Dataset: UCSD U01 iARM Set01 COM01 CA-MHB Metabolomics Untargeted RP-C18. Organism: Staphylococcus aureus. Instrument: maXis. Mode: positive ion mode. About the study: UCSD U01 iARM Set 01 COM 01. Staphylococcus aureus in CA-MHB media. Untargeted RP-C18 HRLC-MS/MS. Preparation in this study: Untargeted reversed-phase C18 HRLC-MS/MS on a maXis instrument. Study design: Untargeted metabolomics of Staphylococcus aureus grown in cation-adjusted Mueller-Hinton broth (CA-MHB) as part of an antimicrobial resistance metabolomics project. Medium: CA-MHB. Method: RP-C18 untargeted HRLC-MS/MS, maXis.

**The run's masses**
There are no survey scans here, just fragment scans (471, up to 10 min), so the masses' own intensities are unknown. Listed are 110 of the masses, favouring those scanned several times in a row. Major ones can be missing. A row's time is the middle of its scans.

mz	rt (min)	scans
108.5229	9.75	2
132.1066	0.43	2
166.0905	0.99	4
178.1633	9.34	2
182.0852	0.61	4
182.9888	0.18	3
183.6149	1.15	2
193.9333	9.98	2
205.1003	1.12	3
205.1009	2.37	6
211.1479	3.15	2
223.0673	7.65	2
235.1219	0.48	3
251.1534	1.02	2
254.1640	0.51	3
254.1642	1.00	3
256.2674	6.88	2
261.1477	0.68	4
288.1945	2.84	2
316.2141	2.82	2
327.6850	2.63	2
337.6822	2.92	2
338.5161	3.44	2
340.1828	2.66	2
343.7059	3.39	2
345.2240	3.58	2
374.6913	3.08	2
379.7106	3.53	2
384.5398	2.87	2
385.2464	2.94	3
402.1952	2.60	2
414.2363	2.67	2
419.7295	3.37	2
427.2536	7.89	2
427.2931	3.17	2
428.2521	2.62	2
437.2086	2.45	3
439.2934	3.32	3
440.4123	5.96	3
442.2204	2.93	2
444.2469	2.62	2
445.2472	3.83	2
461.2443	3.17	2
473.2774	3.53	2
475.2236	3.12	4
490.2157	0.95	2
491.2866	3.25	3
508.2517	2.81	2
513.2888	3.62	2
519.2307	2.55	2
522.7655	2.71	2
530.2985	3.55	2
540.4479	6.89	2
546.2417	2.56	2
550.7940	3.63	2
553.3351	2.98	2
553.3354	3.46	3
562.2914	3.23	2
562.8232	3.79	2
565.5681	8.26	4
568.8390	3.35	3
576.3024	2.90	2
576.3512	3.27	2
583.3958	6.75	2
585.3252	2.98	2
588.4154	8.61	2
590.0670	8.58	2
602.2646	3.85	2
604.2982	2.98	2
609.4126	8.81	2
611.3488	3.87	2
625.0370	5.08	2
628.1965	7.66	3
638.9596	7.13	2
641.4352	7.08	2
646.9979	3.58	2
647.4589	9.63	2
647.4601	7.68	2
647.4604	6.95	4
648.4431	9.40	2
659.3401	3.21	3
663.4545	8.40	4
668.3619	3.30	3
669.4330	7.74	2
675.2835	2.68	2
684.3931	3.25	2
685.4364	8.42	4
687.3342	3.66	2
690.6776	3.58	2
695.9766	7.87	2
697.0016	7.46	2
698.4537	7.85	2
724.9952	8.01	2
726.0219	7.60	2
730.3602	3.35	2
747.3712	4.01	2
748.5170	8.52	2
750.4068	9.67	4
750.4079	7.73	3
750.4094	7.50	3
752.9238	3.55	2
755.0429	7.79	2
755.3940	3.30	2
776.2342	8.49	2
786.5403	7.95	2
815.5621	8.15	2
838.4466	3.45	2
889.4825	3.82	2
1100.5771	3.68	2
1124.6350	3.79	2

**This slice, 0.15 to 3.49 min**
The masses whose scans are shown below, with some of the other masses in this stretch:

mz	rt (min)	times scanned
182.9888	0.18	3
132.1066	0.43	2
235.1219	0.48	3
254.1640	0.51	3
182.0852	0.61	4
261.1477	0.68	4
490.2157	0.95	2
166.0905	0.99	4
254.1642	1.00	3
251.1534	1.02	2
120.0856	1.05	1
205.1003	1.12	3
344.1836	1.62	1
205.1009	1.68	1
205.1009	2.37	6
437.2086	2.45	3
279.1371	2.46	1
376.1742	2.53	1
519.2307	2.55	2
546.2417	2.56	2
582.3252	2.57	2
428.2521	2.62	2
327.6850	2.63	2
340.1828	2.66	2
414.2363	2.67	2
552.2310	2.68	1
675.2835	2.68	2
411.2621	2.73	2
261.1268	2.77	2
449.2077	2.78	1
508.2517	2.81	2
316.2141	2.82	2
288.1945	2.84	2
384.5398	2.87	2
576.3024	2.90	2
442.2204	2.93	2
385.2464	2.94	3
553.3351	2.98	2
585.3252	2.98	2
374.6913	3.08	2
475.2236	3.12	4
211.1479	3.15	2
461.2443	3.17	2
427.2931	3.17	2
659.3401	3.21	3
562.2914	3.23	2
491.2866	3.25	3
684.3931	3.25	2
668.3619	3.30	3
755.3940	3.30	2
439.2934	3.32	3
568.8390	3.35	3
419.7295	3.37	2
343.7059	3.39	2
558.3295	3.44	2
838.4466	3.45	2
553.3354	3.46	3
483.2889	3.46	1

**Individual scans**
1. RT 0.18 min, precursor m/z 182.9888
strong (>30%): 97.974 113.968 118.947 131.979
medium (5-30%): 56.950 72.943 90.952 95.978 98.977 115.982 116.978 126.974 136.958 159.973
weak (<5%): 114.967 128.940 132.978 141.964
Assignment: Likely inorganic or metal-containing ion. (p = 0.80)

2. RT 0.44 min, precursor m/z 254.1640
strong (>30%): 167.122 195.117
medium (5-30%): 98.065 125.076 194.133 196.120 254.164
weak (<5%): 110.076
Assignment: Best ion formula, uncertain: C11H20N5O2+. A better scan would help confirm this. Some main peaks are unassigned, so the spectrum may be mixed.

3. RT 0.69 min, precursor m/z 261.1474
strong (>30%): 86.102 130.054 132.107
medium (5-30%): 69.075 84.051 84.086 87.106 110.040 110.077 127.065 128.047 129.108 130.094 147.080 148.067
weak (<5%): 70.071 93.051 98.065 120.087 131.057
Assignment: Best ion formula, uncertain: C11H21N2O5+. A better scan would help confirm this. Some main peaks are unassigned, so the spectrum may be mixed.

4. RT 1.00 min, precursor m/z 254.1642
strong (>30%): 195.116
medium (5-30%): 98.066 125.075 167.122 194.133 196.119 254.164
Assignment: Best ion formula, uncertain: C11H20N5O2+. A better scan would help confirm this. Some main peaks are unassigned, so the spectrum may be mixed.

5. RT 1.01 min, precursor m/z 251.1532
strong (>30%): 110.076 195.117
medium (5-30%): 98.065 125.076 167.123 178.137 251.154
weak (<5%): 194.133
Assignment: Ion formula C12H19N4O2+; adduct and structure open. A better scan would help confirm this. Some main peaks are unassigned, so the spectrum may be mixed.

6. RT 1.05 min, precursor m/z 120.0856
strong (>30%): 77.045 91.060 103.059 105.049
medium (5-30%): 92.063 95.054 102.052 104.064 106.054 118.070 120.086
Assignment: Best ion formula, uncertain: C5H14NS+. This spectrum alone may not be enough to confirm it. Some main peaks are unassigned, so the spectrum may be mixed.

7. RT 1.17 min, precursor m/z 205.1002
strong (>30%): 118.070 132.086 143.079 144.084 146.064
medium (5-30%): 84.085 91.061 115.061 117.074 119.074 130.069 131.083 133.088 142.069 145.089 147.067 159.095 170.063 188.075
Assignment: Ion C11H13N2O2+, likely [M+H]+ of C11H12N2O2; structure open. Some main peaks are unassigned, so the spectrum may be mixed.

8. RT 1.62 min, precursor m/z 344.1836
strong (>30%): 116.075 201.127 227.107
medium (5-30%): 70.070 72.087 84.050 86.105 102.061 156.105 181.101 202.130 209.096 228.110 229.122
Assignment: Best ion formula, uncertain: C15H26N3O6+. Some main peaks are unassigned, so the spectrum may be mixed.

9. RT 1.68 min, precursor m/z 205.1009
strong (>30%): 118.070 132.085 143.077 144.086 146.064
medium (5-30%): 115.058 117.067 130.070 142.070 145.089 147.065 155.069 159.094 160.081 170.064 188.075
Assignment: Ion C11H13N2O2+, likely [M+H]+ of C11H12N2O2; structure open. Some main peaks are unassigned, so the spectrum may be mixed.

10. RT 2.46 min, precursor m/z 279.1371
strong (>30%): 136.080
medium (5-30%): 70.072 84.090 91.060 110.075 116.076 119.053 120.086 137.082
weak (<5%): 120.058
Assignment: Ion formula C14H19N2O4+; adduct and structure open. A better scan would help confirm this. Some main peaks are unassigned, so the spectrum may be mixed.

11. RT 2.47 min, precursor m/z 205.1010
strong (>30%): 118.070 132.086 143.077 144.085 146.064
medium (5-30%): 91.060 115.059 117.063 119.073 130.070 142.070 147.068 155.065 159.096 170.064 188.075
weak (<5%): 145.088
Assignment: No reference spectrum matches. No confident formula. Neutral losses: NH3 to 188.075, H2O + NH3 to 170.064.

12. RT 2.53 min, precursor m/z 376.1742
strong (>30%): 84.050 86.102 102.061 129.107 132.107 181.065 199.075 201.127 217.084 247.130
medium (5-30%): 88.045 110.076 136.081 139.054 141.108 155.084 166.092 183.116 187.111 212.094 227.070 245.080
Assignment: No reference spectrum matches. No confident formula. Neutral losses: C5H7NO3 to 247.130.

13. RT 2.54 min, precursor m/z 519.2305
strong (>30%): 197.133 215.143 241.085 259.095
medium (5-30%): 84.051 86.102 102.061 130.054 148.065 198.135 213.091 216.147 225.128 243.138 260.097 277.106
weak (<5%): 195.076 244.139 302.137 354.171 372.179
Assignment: Ion C21H35N4O11+, likely [M+H]+ of C21H34N4O11; structure open. A better scan would help confirm this. (p = 0.88).
Structure candidates for C21H34N4O11 [M+H]+, most likely first: CC(C)CC(NC(=O)C(N)CCC(=O)O)C(=O)NC(CCC(=O)O)C(=O)NC(CCC(=O)O)C(=O)O (in silico) (12%); other (88%)
Assigned peaks: 195.076: C9H11N2O3+; 197.133: C15H17+; 213.091: C14H13O2+; 215.143: C15H19O+; 225.128: C16H17O+; 241.085: C15H13O3+; 243.138: C16H19O2+

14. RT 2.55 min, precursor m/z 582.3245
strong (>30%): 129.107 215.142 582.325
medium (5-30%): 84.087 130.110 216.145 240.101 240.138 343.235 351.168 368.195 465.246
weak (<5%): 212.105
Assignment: Ion C26H44N7O8+, likely [M+H]+ of C26H43N7O8; structure open.

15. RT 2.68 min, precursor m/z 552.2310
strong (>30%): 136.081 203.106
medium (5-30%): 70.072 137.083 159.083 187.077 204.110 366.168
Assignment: Tentatively CC(NC(=O)C(N)CC(=O)O)C(=O)NC(Cc1ccc(O)cc1)C(=O)N1CCCC1C(=O)NC(CO)C(=O)O or a related isomer (C24H33N5O10, [M+H]+). (p = 0.52).
Assigned peaks: 187.077: C12H11O2+; 203.106: C13H15O2+

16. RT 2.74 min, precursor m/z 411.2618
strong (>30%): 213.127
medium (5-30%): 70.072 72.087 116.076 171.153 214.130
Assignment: Tentatively CC(C)C(N)C(=O)NC(C(=O)N1CCCC1C(=O)N1CCCC1C(=O)O)C(C)C or a related isomer (C20H34N4O5, [M+H]+). A better scan would help confirm this. (p = 0.64).
Assigned peaks: 213.127: C15H17O+

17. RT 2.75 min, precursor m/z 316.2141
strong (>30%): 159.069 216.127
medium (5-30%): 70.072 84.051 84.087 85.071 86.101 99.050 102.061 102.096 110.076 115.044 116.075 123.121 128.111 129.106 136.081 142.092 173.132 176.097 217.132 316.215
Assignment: Best ion formula, uncertain: C16H30NO5+. A better scan would help confirm this. Some main peaks are unassigned, so the spectrum may be mixed.

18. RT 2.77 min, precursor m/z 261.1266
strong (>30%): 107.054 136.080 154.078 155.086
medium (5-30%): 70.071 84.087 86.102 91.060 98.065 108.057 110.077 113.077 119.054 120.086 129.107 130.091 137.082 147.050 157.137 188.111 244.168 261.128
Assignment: Best ion formula, uncertain: C14H17N2O3+. A better scan would help confirm this. Some main peaks are unassigned, so the spectrum may be mixed.

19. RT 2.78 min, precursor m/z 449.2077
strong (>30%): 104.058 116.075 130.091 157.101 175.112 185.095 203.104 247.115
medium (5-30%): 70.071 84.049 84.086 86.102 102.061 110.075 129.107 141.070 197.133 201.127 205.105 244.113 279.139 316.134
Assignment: Tentatively CSCCC(NC(=O)C(NC(=O)C(N)C(C)O)C(C)O)C(=O)N1CCCC1C(=O)O or a related isomer (C18H32N4O7S, [M+H]+). (p = 0.68).
Assigned peaks: 141.070: C11H9+; 157.101: C12H13+; 175.112: C12H15O+; 197.133: C15H17+; 201.127: C14H17O+; 203.104: C8H15N2O4+; 205.105: C13H17S+; 247.115: C15H19OS+; 279.139: C11H23N2O4S+ (loss of C7H10N2O3)

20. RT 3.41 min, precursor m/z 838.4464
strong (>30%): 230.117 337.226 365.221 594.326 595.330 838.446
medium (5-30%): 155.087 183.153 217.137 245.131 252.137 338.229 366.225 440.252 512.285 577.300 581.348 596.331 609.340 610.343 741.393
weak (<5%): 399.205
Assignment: Tentatively CCC(C)C(NC(=O)C1CCCN1C(=O)CNC(=O)C1CCCN1C(=O)C(Cc1ccccc1)NC(=O)C1CCCN1)C(=O)N1CCCC1C(=O)NC(CC(N)=O)C(=O)O or a related isomer (C41H59N9O10, [M+H]+). (p = 0.52).
Assigned peaks: 155.087: C12H11+; 741.393: C36H53N8O9+ (loss of C5H7NO); 838.446: C41H60N9O10+ (precursor)

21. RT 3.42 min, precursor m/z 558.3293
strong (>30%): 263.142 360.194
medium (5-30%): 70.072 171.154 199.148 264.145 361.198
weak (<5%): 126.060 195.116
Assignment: [M+H]+ of C29H43N5O6; probably CC(C)C(N)C(=O)NC(C(=O)N1CCCC1C(=O)N1CCCC1C(=O)NC(Cc1ccccc1)C(=O)O)C(C)C or a near isomer. (p = 0.78). Class: Polypeptides.
Assigned peaks: 195.116: C15H15+; 199.148: C15H19+; 263.142: C19H19O+; 360.194: C19H26N3O4+ (loss of C10H18N2O2)

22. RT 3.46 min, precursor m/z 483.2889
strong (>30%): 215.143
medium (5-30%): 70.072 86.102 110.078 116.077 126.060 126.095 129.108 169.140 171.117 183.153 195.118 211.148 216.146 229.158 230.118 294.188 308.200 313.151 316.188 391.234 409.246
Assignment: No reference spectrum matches. No confident formula.

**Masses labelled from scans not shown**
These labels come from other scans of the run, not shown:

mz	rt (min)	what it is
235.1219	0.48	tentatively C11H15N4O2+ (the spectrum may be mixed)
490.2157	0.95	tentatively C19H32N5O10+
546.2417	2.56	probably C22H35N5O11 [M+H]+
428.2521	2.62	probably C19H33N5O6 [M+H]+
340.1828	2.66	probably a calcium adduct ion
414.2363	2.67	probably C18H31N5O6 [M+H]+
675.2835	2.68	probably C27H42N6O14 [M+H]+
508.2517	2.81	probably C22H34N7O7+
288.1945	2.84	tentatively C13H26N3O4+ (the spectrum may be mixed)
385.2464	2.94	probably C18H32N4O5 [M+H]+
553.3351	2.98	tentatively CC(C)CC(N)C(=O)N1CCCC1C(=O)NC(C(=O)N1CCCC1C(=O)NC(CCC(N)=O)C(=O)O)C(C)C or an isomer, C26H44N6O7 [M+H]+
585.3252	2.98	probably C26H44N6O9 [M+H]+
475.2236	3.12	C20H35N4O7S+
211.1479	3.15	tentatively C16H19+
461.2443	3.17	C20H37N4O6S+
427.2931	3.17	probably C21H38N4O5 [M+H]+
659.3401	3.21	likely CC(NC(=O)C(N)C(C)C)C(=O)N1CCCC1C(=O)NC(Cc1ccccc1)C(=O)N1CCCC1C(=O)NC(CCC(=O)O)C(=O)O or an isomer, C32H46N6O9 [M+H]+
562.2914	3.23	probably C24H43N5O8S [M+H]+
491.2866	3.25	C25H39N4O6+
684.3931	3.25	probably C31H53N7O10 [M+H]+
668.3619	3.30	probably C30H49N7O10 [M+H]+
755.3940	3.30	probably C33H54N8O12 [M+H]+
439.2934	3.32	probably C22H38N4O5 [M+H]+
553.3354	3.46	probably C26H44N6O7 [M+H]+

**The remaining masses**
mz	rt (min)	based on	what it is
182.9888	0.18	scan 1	probably an inorganic or metal-containing ion
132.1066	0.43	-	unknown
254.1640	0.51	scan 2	tentatively C11H20N5O2+ (the spectrum may be mixed)
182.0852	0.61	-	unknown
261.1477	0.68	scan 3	tentatively C11H21N2O5+ (the spectrum may be mixed)
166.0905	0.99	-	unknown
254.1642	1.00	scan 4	tentatively C11H20N5O2+ (the spectrum may be mixed)
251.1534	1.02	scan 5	probably C12H19N4O2+ (the spectrum may be mixed)
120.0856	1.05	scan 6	tentatively C5H14NS+ (the spectrum may be mixed)
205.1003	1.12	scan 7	probably C11H12N2O2 [M+H]+ (the spectrum may be mixed)
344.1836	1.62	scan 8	tentatively C15H26N3O6+ (the spectrum may be mixed)
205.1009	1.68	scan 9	probably C11H12N2O2 [M+H]+ (the spectrum may be mixed)
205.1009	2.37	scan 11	unknown
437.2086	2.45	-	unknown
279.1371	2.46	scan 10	probably C14H19N2O4+ (the spectrum may be mixed)
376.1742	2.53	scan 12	unknown
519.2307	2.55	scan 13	probably C21H34N4O11 [M+H]+
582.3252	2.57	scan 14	probably C26H43N7O8 [M+H]+
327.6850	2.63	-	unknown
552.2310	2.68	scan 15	tentatively CC(NC(=O)C(N)CC(=O)O)C(=O)NC(Cc1ccc(O)cc1)C(=O)N1CCCC1C(=O)NC(CO)C(=O)O or an isomer, C24H33N5O10 [M+H]+
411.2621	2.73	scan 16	tentatively CC(C)C(N)C(=O)NC(C(=O)N1CCCC1C(=O)N1CCCC1C(=O)O)C(C)C or an isomer, C20H34N4O5 [M+H]+
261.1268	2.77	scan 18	tentatively C14H17N2O3+ (the spectrum may be mixed)
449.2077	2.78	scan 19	tentatively CSCCC(NC(=O)C(NC(=O)C(N)C(C)O)C(C)O)C(=O)N1CCCC1C(=O)O or an isomer, C18H32N4O7S [M+H]+
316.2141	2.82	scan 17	tentatively C16H30NO5+ (the spectrum may be mixed)
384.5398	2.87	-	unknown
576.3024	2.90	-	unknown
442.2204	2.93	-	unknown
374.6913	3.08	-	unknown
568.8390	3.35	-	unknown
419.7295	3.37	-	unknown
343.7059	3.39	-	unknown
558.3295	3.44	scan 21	likely CC(C)C(N)C(=O)NC(C(=O)N1CCCC1C(=O)N1CCCC1C(=O)NC(Cc1ccccc1)C(=O)O)C(C)C or an isomer, C29H43N5O6 [M+H]+
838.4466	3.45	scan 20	tentatively CCC(C)C(NC(=O)C1CCCN1C(=O)CNC(=O)C1CCCN1C(=O)C(Cc1ccccc1)NC(=O)C1CCCN1)C(=O)N1CCCC1C(=O)NC(CC(N)=O)C(=O)O or an isomer, C41H59N9O10 [M+H]+
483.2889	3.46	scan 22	unknown